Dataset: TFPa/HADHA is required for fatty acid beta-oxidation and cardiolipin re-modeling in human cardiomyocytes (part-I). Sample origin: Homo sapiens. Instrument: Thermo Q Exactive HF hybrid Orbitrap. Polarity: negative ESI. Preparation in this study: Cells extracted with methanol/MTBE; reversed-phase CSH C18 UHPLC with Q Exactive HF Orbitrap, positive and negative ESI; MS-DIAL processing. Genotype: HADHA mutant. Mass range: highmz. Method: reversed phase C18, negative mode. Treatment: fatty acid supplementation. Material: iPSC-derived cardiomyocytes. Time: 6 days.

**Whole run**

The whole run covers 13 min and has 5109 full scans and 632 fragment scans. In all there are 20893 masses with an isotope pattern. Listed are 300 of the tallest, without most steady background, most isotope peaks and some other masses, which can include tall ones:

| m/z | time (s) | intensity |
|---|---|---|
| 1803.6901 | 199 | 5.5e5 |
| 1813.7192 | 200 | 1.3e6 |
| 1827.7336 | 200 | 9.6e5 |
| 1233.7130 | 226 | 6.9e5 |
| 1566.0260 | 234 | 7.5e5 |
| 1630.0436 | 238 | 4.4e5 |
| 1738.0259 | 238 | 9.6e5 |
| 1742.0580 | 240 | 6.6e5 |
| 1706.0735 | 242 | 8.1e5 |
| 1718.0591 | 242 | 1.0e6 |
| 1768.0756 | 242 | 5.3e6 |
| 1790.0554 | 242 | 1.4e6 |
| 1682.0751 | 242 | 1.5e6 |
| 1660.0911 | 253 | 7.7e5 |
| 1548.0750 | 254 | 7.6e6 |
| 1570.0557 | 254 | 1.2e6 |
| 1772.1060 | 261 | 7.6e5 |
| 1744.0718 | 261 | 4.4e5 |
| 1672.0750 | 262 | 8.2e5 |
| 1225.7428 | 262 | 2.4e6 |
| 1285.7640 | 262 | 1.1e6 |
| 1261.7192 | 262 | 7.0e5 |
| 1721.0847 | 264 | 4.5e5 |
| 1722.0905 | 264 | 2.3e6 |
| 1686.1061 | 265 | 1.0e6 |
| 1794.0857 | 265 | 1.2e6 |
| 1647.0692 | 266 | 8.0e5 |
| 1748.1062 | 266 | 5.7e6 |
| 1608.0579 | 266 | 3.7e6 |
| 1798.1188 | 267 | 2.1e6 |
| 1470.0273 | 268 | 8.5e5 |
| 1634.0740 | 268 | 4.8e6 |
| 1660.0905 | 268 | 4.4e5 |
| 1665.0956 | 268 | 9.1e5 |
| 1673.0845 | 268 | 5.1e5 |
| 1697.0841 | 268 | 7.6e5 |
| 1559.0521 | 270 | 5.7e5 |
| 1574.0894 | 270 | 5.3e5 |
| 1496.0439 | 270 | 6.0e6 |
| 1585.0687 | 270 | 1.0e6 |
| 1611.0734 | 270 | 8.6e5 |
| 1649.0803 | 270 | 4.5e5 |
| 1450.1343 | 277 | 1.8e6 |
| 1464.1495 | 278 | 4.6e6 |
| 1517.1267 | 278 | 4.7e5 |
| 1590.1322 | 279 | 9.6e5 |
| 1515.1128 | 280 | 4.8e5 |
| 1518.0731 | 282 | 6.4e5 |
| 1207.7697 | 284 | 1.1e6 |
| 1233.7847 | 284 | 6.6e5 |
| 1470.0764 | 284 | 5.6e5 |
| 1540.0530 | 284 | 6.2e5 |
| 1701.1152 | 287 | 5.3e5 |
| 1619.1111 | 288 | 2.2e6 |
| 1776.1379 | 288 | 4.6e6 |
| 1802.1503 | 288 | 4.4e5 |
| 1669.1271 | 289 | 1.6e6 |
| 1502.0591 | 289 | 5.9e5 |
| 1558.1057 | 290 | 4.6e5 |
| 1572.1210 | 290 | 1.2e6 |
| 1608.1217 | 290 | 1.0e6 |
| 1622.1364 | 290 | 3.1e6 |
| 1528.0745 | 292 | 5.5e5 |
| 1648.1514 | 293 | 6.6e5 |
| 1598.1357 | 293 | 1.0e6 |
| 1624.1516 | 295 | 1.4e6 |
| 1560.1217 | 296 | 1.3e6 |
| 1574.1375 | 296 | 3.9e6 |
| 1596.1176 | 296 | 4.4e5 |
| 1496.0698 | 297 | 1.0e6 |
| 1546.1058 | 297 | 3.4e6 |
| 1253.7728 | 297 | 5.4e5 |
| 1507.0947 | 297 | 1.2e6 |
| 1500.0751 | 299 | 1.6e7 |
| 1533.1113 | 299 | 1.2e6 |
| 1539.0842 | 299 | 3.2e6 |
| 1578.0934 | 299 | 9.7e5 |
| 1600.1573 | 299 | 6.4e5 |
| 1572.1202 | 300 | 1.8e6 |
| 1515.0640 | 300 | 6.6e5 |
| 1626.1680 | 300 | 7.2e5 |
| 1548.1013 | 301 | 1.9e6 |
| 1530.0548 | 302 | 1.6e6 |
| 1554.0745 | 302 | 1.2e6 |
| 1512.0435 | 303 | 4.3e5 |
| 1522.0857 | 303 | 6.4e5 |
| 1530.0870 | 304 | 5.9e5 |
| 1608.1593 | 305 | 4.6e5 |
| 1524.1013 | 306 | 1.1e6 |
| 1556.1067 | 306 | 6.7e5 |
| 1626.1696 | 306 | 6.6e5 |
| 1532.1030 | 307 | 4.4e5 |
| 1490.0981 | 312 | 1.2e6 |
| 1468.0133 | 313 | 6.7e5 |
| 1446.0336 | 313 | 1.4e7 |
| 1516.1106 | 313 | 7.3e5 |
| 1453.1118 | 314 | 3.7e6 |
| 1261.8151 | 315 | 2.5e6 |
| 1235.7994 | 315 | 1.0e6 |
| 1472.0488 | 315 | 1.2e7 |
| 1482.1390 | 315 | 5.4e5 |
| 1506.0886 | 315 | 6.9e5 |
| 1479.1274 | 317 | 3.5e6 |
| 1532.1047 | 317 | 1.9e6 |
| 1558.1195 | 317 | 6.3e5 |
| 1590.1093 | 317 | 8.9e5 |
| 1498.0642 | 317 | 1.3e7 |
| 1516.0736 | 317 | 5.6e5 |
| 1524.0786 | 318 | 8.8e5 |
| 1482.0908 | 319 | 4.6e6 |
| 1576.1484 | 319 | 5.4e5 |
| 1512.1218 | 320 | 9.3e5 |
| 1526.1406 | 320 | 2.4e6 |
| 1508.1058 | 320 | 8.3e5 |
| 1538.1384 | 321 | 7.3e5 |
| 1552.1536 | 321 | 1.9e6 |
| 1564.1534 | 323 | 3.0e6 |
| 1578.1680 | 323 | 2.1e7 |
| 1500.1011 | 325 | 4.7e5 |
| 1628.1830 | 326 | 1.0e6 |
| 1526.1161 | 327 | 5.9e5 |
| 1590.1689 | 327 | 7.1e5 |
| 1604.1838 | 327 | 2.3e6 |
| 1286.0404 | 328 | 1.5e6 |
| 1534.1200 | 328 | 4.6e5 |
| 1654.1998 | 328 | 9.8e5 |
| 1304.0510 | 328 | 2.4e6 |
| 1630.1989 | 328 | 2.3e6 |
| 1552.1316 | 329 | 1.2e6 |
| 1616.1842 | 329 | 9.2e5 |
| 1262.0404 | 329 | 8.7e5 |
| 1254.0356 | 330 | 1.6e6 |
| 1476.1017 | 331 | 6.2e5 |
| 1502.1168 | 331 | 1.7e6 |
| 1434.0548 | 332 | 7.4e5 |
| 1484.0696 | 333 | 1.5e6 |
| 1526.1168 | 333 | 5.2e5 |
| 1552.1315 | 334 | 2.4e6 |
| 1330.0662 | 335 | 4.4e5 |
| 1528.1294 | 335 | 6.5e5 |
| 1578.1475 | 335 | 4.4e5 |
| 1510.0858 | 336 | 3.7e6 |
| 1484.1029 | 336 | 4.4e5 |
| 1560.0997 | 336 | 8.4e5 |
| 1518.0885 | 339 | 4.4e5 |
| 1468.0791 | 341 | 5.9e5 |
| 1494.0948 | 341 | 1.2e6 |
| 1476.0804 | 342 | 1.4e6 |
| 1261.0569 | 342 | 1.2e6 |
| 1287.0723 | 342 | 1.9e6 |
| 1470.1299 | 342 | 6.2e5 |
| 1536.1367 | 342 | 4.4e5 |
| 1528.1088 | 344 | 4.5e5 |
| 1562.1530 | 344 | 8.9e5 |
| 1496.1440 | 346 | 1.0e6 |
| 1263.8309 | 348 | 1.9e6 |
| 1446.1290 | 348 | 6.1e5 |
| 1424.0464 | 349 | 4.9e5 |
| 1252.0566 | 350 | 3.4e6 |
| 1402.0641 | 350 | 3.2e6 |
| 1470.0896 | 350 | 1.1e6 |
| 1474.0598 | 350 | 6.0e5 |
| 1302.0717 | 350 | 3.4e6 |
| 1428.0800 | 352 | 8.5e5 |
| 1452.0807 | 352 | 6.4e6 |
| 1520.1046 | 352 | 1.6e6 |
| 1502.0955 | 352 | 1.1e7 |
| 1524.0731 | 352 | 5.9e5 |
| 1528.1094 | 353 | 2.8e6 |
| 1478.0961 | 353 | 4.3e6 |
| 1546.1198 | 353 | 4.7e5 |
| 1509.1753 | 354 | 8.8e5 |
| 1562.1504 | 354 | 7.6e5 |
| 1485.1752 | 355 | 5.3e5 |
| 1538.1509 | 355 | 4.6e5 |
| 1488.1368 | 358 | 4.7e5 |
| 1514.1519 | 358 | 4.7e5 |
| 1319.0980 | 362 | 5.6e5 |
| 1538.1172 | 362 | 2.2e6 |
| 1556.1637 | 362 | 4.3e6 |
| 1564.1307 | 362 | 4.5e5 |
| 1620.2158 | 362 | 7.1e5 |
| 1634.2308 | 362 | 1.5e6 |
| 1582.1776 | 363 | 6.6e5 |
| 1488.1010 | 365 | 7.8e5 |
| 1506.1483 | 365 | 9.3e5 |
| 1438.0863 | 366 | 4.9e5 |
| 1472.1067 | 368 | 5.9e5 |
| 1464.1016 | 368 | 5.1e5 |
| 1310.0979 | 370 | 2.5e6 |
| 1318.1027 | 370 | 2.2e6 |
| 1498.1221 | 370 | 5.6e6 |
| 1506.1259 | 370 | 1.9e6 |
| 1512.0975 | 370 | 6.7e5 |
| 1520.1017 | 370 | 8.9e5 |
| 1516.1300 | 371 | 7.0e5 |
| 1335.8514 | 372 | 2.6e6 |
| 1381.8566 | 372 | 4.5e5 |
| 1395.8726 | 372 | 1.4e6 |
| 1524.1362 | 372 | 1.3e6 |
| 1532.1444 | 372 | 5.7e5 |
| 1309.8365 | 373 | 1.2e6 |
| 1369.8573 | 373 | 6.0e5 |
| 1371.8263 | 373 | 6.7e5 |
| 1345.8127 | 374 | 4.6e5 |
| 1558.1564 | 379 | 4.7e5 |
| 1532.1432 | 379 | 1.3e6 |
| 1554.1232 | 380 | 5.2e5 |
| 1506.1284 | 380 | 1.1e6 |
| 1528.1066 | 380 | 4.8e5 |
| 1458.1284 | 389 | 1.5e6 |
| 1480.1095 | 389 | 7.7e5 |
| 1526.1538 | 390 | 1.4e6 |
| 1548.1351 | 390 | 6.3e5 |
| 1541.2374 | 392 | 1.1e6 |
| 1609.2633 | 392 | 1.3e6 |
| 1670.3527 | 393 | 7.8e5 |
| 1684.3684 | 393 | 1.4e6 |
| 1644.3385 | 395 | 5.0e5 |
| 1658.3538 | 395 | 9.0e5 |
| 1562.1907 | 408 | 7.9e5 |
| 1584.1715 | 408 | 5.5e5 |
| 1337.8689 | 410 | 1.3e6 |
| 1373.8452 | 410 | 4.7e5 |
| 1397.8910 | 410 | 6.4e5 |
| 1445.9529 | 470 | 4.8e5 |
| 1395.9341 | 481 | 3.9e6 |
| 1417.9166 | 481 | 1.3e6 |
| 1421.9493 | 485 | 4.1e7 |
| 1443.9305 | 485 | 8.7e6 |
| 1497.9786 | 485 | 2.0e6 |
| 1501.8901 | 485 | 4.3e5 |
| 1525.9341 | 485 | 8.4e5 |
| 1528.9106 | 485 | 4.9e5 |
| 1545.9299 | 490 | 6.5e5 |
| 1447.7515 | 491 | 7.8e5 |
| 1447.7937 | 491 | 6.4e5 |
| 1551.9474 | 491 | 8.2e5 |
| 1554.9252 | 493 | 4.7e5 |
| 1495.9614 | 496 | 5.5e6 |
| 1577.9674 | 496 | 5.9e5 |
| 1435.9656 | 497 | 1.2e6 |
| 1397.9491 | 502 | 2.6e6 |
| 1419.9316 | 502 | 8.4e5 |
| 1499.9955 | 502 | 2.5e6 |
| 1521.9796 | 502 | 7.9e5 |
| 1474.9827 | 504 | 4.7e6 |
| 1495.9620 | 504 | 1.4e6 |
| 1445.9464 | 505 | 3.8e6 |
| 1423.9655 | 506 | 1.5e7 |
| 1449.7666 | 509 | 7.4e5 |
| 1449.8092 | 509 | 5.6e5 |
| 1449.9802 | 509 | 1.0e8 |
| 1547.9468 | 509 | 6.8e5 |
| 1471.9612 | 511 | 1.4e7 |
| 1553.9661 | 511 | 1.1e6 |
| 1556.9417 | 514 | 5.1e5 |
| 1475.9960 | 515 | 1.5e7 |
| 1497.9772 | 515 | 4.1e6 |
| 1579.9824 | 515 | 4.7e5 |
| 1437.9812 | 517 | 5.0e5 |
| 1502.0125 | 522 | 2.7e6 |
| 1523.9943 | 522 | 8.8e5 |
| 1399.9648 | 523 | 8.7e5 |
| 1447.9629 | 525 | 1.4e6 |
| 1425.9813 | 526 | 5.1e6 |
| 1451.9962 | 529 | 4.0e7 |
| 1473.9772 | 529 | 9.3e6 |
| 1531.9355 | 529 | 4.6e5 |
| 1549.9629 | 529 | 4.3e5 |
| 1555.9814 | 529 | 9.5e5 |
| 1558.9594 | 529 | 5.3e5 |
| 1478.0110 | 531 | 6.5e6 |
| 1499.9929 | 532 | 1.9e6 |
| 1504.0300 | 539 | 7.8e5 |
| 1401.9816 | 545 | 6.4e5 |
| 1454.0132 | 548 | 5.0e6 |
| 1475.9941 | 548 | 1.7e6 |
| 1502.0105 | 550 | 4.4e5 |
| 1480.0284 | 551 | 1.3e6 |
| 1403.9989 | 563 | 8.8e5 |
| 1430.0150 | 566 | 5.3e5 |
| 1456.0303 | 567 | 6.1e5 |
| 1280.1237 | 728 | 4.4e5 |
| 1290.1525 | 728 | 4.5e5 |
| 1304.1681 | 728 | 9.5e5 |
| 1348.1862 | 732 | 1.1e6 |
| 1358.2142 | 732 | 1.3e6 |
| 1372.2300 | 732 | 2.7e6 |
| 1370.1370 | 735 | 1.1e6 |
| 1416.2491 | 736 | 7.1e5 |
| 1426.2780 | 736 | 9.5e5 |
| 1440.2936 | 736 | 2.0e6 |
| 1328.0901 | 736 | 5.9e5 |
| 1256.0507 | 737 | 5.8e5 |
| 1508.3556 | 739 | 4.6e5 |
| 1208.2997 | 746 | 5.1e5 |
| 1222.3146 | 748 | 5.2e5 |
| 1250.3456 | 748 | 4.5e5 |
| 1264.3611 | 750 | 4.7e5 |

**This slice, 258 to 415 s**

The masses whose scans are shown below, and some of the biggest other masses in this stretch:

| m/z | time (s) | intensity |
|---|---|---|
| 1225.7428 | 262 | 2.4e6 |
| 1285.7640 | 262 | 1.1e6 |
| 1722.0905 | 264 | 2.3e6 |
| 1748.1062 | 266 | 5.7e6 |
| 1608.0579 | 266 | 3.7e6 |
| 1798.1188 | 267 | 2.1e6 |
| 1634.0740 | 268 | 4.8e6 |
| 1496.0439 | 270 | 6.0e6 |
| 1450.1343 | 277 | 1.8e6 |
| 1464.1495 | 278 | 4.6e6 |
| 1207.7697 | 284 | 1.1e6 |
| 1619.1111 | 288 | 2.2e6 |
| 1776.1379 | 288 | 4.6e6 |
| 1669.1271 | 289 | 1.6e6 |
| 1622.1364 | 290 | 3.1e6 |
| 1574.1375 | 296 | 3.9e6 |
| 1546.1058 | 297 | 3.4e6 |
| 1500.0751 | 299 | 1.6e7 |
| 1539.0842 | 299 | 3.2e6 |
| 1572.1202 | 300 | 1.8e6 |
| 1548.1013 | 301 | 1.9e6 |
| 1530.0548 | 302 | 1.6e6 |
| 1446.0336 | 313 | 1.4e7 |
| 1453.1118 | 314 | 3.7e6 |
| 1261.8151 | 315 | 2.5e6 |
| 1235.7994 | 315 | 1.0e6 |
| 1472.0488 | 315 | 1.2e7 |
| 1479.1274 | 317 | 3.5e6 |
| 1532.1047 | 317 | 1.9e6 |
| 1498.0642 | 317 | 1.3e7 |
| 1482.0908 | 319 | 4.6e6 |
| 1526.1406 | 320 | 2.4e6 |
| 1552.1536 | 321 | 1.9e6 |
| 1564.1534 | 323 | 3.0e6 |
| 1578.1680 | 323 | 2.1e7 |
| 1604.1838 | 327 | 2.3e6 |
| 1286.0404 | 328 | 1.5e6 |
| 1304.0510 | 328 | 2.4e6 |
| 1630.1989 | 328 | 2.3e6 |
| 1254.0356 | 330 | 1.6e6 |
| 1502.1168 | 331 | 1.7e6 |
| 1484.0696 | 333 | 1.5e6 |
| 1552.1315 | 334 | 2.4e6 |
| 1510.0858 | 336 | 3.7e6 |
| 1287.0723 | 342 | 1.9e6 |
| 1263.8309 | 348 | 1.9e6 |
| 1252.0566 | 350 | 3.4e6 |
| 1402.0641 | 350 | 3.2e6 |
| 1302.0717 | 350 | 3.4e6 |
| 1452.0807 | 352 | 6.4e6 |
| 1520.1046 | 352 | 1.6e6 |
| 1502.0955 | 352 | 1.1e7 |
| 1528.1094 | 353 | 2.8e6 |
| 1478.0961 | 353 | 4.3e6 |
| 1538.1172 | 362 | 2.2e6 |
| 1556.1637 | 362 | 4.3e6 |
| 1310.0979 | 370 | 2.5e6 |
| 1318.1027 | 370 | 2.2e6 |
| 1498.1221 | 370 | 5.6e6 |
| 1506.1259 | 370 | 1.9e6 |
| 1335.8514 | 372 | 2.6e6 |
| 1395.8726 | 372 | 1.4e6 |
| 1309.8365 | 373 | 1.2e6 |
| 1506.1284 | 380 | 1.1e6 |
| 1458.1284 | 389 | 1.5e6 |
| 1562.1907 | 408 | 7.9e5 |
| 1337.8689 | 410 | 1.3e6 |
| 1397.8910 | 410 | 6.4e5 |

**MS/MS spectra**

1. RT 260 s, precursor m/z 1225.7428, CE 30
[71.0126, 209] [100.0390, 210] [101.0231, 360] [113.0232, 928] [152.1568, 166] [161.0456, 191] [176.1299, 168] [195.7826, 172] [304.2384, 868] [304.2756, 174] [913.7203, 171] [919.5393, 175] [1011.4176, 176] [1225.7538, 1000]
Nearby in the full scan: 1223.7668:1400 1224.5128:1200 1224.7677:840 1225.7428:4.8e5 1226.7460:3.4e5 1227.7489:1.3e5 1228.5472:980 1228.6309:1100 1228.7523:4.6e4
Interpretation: Composition C60H109N2O23-; not identified further. A better scan would help confirm this.

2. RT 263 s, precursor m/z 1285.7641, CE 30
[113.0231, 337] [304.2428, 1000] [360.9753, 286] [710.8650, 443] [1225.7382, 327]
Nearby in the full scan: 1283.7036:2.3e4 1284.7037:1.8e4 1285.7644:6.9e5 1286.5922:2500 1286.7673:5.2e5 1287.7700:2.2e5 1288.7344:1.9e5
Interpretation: Elutes with scan 1, and the two masses fit one molecule, C60H110N2O23, as [M-H]- there and [M+CH3COO]- here. That would make the ion C62H113N2O25-.

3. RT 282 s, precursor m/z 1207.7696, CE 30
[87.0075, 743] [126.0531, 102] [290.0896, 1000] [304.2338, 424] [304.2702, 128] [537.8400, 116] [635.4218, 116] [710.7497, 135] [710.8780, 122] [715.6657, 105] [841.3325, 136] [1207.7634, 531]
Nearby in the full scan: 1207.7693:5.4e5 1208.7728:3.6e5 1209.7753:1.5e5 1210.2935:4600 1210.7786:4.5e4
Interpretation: Ion formula probably C61H111N2O21-. A better scan would help confirm this.

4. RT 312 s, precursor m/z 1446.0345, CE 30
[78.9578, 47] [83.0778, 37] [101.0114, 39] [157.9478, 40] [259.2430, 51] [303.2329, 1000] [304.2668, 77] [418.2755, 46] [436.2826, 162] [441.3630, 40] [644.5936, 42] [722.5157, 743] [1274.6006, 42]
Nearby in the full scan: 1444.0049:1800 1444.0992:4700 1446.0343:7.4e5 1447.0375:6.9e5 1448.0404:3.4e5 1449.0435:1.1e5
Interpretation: Likely the lipid PE O-36:5 (C41H74NO7P, [2M-H]-). This ion alone may not settle the call. Confidence 0.83.
Assigned peaks:
- 259.2430: C19H31-
- 303.2329: C20H31O2-
- 418.2755: C28H36NO2-
- 436.2826: C21H43NO6P-

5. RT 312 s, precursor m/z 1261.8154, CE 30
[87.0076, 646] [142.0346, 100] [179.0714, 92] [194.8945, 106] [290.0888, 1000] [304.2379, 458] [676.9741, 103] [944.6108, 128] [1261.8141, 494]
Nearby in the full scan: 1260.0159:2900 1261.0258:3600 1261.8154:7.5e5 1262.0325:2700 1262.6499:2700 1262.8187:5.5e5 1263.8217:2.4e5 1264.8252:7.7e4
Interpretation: Likely formula C65H118N2O21 ([M-H]-, ion C65H117N2O21-). Confidence 0.84. Likely class: Sphingolipids.
Assigned peaks:
- 179.0714: C10H11O3-
- 290.0888: C11H16NO8-
- 944.6108: C50H88O16-•
- 1261.8141: C65H117N2O21- (precursor)
Ranked candidates for C65H118N2O21 [M-H]-:
- GM3 d18:1/24:1, CCCCCCCCC=CCCCCCCCCCCCCCC(=O)NC(COC1OC(CO)C(OC2OC(CO)C(O)C(OC3(C(=O)O)CC(O)C(NC(C)=O)C(C(O)C(O)CO)O3)C2O)C(O)C1O)C(O)C=CCCCCCCCCCCCCC: 0.19
- GM3 d20:1/22:1, CCCCCCCCC=CCCCCCCCCCCCC(=O)NC(COC1OC(CO)C(OC2OC(CO)C(O)C(OC3(C(=O)O)CC(O)C(NC(C)=O)C(C(O)C(O)CO)O3)C2O)C(O)C1O)C(O)C=CCCCCCCCCCCCCCCC: 0.10
- CCCCCC=CC=CCCCCCCCCC(=O)NC(COC1OC(CO)C(OC2OC(CO)C(O)C(OC3(C(=O)O)CC(O)C(NC(C)=O)C(C(O)C(O)CO)O3)C2O)C(O)C1O)C(O)CCCCCCCCCCCCCCCCCCCCC: 0.06
- other: 0.65

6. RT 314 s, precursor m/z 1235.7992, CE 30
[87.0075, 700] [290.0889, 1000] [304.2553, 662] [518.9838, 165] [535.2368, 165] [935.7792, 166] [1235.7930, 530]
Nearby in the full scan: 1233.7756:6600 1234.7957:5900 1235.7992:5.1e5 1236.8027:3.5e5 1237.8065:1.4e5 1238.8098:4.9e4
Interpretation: Ion formula probably C63H115N2O21-.

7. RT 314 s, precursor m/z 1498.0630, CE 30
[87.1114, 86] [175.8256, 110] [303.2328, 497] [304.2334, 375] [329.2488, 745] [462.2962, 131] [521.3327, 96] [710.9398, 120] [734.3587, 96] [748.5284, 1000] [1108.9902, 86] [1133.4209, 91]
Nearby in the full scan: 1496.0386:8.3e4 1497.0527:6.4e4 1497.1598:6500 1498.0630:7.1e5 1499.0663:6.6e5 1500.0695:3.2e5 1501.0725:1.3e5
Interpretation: Composition C86H151N2O14P2-; not identified further. Confidence 0.91. Likely class: Glycerophospholipids. This ion alone may not settle the call.
Assigned peaks:
- 303.2328: C20H31O2-

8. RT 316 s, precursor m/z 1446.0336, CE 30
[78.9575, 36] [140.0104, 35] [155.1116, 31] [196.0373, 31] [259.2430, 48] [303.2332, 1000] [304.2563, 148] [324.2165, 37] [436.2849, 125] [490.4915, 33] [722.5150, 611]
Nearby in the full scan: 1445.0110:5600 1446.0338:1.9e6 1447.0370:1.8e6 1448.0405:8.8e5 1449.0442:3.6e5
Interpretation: Ion formula probably C82H147N2O14P2-. Confidence 0.90. Likely class: Glycerophospholipids. This ion alone may not settle the call.
Assigned peaks:
- 259.2430: C19H31-
- 303.2332: C20H31O2-

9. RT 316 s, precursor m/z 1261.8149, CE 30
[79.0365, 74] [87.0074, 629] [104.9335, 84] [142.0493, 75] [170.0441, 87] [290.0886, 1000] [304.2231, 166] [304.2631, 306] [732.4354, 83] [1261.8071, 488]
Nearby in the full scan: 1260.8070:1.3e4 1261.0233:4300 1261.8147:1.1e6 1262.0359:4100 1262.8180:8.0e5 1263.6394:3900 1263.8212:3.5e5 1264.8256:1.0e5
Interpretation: Likely formula C65H118N2O21 ([M-H]-, ion C65H117N2O21-). Confidence 0.85. Likely class: Sphingolipids.
Assigned peaks:
- 290.0886: C11H16NO8-
- 304.2631: C20H34NO-
- 1261.8071: C65H117N2O21- (precursor)
Ranked candidates for C65H118N2O21 [M-H]-:
- GM3 d18:1/24:1, CCCCCCCCC=CCCCCCCCCCCCCCC(=O)NC(COC1OC(CO)C(OC2OC(CO)C(O)C(OC3(C(=O)O)CC(O)C(NC(C)=O)C(C(O)C(O)CO)O3)C2O)C(O)C1O)C(O)C=CCCCCCCCCCCCCC: 0.23
- GM3 d20:1/22:1, CCCCCCCCC=CCCCCCCCCCCCC(=O)NC(COC1OC(CO)C(OC2OC(CO)C(O)C(OC3(C(=O)O)CC(O)C(NC(C)=O)C(C(O)C(O)CO)O3)C2O)C(O)C1O)C(O)C=CCCCCCCCCCCCCCCC: 0.09
- CCCCCCC=CCCCCCCCCCC(=O)NC(COC1OC(CO)C(OC2OC(CO)C(O)C(OC3(C(=O)O)CC(O)C(NC(C)=O)C(C(O)C(O)CO)O3)C2O)C(O)C1O)C(O)C=CCCCCCCCCCCCCCCCCCCC: 0.04
- CCCCCCCCC=CCCCCCC(=O)NC(COC1OC(CO)C(OC2OC(CO)C(O)C(OC3(C(=O)O)CC(O)C(NC(C)=O)C(C(O)C(O)CO)O3)C2O)C(O)C1O)C(O)C=CCCCCCCCCCCCCCCCCCCCCC: 0.04
- other: 0.60

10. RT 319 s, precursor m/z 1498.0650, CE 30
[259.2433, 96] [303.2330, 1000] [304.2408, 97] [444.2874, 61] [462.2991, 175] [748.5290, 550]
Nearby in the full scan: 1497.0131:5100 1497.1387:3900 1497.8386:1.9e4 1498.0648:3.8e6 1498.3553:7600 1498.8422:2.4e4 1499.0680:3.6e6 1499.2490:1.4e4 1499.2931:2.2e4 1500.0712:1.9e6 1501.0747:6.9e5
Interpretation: Ion formula probably C86H151N2O14P2-. This ion alone may not settle the call. Confidence 0.83.
Assigned peaks:
- 259.2433: C19H31-
- 303.2330: C20H31O2-
- 444.2874: C23H43NO5P-

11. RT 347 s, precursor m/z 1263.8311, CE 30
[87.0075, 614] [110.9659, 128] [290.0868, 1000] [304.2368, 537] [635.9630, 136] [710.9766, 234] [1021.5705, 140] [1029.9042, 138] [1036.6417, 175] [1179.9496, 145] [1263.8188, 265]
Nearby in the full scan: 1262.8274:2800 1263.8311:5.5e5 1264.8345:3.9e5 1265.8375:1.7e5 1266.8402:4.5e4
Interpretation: Ion formula probably C65H119N2O21-. Confidence 0.71.
Assigned peaks:
- 290.0868: C11H16NO8-
- 1021.5705: C49H85N2O20-
- 1036.6417: C52H94NO19-
- 1263.8188: C65H119N2O21- (precursor)
Ranked candidates for C65H120N2O21 [M-H]-:
- GM3 d18:1/24:0, CCCCCCCCCCCCCC=CC(O)C(COC1OC(CO)C(OC2OC(CO)C(O)C(OC3(C(=O)O)CC(O)C(NC(C)=O)C(C(O)C(O)CO)O3)C2O)C(O)C1O)NC(=O)CCCCCCCCCCCCCCCCCCCCCCC: 0.07
- GM3 d20:1/22:0, CCCCCCCCCCCCCCCC=CC(O)C(COC1OC(CO)C(OC2OC(CO)C(O)C(OC3(C(=O)O)CC(O)C(NC(C)=O)C(C(O)C(O)CO)O3)C2O)C(O)C1O)NC(=O)CCCCCCCCCCCCCCCCCCCCC: 0.05
- other: 0.88

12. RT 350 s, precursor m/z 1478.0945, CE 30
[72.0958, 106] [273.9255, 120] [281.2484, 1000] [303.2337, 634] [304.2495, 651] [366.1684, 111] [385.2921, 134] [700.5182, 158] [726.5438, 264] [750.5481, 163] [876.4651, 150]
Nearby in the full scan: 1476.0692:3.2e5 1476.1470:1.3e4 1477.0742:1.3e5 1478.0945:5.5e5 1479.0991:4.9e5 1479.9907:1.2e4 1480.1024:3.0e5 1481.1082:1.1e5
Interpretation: Ion formula probably C84H155N2O14P2-.
Assigned peaks:
- 303.2337: C20H31O2-
- 304.2495: C16H34NO4-
- 366.1684: C15H29NO7P-

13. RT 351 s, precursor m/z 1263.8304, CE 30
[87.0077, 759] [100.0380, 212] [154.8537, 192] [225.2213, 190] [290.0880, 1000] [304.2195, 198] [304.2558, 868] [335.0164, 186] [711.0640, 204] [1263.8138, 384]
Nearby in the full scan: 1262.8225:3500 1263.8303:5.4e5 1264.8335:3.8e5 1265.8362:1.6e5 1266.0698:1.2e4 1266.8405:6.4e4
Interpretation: Likely formula C65H120N2O21 ([M-H]-, ion C65H119N2O21-).

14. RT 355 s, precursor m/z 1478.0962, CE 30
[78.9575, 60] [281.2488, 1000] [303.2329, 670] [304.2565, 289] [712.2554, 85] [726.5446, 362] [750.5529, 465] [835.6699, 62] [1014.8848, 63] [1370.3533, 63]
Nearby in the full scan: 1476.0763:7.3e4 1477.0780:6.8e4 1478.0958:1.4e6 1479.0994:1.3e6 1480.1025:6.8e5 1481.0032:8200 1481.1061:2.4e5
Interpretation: Ion formula probably C84H155N2O14P2-.
Assigned peaks:
- 303.2329: C20H31O2-

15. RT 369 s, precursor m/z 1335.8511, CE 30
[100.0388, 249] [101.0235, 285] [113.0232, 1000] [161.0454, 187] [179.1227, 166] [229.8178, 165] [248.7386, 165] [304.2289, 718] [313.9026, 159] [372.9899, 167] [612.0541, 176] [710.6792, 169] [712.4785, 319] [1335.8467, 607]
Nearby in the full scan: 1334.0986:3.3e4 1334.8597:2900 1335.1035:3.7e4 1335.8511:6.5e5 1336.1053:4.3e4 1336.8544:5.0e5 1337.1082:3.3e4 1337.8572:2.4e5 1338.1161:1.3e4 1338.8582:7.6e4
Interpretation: Likely formula C68H124N2O23 ([M-H]-, ion C68H123N2O23-).

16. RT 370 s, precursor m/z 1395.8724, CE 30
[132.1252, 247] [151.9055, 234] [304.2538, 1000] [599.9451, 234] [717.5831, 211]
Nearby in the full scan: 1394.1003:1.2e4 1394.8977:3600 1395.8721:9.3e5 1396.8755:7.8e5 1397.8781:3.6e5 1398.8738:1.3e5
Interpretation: Comes out with scan 15, and the two masses fit one molecule, C68H124N2O23, as [M-H]- there and [M+CH3COO]- here. The ion is then C70H127N2O25-.

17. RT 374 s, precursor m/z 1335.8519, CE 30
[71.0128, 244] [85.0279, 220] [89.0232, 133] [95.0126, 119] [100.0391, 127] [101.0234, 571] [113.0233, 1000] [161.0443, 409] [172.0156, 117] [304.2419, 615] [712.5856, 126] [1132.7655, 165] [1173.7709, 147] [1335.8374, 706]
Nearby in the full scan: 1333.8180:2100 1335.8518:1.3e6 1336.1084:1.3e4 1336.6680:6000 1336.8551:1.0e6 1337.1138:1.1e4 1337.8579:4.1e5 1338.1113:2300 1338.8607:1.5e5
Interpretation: Ion formula probably C68H123N2O23-.

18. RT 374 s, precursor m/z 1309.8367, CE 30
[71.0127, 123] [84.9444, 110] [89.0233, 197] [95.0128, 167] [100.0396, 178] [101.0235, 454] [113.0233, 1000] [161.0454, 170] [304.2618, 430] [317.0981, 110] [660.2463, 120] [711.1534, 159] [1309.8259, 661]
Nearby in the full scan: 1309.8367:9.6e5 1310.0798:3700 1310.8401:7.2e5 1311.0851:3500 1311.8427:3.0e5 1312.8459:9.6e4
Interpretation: Likely formula C66H122N2O23 ([M-H]-, ion C66H121N2O23-).

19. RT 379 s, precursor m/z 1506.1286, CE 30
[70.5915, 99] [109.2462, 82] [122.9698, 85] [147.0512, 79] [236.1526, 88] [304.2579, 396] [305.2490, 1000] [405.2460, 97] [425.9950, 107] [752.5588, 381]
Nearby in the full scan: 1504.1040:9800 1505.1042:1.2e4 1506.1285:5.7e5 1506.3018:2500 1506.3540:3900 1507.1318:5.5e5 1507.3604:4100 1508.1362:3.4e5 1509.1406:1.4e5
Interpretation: Composition C86H159N2O14P2-; not identified further. Confidence 0.92. Likely class: Glycerophospholipids. This ion alone may not settle the call.
Assigned peaks:
- 305.2490: C20H33O2-

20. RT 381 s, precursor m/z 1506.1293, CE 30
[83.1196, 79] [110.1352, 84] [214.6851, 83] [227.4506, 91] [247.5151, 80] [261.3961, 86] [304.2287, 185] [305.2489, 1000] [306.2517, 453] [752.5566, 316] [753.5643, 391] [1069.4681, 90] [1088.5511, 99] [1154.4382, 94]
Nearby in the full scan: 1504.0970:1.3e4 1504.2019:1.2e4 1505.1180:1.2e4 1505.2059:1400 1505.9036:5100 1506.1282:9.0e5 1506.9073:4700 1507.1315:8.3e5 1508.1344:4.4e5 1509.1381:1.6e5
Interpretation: A weak lead: PE O-38:4, C43H80NO7P, [2M-H]-. This ion alone may not settle the call. Confidence 0.67.
Assigned peaks:
- 304.2287: C19H30NO2-
- 305.2489: C20H33O2-

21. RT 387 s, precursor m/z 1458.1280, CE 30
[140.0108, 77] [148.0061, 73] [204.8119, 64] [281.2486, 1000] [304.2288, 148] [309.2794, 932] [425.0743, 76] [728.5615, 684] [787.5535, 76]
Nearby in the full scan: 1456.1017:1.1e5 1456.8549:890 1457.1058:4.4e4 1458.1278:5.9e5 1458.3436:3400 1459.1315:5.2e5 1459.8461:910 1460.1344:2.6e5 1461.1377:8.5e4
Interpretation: Ion formula probably C82H159N2O14P2-. Confidence 0.88. Likely class: Glycerophospholipids. This ion alone may not settle the call.
Assigned peaks:
- 304.2288: C19H30NO2-
- 309.2794: C20H37O2-

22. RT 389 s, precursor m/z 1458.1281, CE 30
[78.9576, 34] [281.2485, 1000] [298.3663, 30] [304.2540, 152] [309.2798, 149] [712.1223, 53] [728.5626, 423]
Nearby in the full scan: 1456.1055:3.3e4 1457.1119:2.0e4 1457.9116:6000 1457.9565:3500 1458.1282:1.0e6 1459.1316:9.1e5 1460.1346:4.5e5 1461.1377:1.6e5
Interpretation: Likely the lipid PE O-36:2 (C41H80NO7P, [2M-H]-). This ion alone may not settle the call. Confidence 0.85.
Assigned peaks:
- 309.2798: C20H37O2-

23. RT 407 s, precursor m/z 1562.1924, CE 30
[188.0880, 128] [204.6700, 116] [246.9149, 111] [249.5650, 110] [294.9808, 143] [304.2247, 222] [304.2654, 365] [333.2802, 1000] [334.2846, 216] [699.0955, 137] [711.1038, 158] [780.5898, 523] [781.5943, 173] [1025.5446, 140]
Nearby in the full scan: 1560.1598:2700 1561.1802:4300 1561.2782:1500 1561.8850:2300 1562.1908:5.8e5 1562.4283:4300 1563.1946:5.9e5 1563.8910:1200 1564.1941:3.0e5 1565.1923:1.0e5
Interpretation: A weak lead: PE O-40:4, C45H84NO7P, [2M-H]-. This ion alone may not settle the call. Confidence 0.66.
Assigned peaks:
- 304.2654: C20H34NO-
- 333.2802: C22H37O2-

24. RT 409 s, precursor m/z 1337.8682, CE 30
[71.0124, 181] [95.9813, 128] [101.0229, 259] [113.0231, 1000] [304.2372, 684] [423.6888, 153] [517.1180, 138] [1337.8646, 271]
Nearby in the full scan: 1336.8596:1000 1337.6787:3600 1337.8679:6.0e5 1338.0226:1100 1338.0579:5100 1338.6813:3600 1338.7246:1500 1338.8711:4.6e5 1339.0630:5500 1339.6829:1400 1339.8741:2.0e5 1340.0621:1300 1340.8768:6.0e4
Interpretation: Ion formula probably C68H125N2O23-.

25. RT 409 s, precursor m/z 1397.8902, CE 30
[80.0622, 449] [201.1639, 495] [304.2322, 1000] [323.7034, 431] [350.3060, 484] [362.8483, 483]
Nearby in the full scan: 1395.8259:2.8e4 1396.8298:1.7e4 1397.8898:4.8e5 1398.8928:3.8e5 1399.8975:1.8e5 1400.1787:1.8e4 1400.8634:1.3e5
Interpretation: Elutes with scan 24, and the two masses fit one molecule, C68H126N2O23, as [M-H]- there and [M+CH3COO]- here. The ion is then C70H129N2O25-.

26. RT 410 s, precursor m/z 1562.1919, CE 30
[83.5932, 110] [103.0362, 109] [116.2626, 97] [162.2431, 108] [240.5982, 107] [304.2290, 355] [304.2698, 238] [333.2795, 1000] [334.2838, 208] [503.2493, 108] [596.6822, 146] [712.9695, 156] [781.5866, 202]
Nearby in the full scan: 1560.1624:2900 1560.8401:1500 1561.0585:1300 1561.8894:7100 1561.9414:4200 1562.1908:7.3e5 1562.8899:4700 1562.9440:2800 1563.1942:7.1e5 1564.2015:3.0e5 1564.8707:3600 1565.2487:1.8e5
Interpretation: A weak lead: PE O-40:4, C45H84NO7P, [2M-H]-. This ion alone may not settle the call. Confidence 0.67.
Assigned peaks:
- 304.2290: C19H30NO2-
- 333.2795: C22H37O2-

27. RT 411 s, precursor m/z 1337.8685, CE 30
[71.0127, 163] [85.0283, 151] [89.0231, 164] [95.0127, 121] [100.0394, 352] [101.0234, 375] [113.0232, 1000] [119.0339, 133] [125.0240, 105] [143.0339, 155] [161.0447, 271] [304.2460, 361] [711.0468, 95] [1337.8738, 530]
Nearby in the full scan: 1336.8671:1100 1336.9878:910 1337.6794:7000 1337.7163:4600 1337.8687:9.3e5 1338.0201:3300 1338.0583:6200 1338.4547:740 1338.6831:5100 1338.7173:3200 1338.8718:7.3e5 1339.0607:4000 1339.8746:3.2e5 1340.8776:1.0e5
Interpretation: Ion formula probably C68H125N2O23-.

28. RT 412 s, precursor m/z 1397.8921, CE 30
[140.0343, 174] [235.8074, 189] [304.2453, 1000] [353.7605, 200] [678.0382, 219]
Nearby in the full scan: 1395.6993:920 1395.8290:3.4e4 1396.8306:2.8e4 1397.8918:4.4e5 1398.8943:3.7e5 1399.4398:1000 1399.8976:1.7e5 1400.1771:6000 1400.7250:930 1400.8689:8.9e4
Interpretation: Elutes with scan 24, and together they fit one molecule, C68H126N2O23, as [M-H]- there and [M+CH3COO]- here. That would make the ion C70H129N2O25-.

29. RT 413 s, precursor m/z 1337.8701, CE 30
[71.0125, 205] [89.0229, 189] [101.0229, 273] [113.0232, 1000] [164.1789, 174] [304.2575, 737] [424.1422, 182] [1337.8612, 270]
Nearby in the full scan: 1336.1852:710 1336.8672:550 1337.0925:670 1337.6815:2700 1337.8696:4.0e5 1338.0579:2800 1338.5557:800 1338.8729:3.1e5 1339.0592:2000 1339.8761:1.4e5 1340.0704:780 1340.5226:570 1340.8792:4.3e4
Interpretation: Likely formula C67H124N2O21 ([M+HCOO]-, ion C68H125N2O23-).

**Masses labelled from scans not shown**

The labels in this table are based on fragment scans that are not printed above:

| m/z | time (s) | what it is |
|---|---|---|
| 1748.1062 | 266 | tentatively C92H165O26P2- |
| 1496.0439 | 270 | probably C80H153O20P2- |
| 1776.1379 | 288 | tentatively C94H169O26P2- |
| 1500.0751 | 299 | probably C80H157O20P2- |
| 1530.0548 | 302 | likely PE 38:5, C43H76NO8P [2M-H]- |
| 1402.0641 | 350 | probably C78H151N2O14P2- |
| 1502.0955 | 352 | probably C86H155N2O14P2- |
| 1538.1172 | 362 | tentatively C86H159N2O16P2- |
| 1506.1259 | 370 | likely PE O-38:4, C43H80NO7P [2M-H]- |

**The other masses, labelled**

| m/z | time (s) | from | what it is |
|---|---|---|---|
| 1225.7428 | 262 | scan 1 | probably C60H109N2O23- |
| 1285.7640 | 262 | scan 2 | probably C62H113N2O25- |
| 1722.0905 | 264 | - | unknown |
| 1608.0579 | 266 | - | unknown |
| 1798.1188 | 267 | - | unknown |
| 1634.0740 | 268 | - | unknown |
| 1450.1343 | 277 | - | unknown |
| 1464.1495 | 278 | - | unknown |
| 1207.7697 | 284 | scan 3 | tentatively C61H111N2O21- |
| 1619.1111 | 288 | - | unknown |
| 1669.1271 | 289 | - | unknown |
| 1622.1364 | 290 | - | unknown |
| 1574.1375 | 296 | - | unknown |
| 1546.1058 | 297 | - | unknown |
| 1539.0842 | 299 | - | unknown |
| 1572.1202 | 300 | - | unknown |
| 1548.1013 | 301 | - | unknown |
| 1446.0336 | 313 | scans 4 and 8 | likely PE O-36:5, C41H74NO7P [2M-H]- |
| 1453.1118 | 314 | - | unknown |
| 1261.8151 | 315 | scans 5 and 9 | probably C65H118N2O21 [M-H]- |
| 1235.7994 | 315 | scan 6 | tentatively C63H115N2O21- |
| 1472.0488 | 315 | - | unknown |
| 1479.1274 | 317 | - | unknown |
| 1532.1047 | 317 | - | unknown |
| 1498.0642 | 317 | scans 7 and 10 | probably C86H151N2O14P2- |
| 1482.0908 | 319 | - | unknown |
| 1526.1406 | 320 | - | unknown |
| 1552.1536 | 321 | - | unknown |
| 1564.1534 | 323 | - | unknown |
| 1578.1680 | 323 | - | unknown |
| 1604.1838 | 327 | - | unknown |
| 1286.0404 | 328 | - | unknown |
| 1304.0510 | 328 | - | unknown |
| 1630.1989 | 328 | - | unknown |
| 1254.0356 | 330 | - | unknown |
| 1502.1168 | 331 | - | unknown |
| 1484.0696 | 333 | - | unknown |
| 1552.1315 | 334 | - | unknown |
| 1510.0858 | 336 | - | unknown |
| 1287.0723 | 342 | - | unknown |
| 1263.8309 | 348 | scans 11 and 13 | probably C65H120N2O21 [M-H]- |
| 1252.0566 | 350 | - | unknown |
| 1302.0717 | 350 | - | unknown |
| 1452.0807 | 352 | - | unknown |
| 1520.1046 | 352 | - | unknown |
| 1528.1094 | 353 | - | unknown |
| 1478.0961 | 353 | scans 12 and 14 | tentatively C84H155N2O14P2- |
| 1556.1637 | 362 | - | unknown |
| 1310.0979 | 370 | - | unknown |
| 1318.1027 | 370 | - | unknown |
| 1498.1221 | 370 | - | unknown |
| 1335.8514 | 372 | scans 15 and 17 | probably C68H124N2O23 [M-H]- |
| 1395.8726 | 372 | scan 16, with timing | probably [M+CH3COO]- of the molecule that gives 1335.8514 (C68H124N2O23) |
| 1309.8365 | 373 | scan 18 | probably C66H122N2O23 [M-H]- |
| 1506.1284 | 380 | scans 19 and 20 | tentatively PE O-38:4, C43H80NO7P [2M-H]- |
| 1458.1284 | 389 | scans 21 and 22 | likely PE O-36:2, C41H80NO7P [2M-H]- |
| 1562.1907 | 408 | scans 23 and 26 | tentatively PE O-40:4, C45H84NO7P [2M-H]- |
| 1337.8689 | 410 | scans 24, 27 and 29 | probably C67H124N2O21 [M+HCOO]- |
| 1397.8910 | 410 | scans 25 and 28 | tentatively C70H129N2O25- (the spectrum may be mixed) |

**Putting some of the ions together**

- At 372 s, 2 masses probably come from one molecule, C68H124N2O23: 1335.8514 [M-H]- and 1395.8726 [M+CH3COO]-.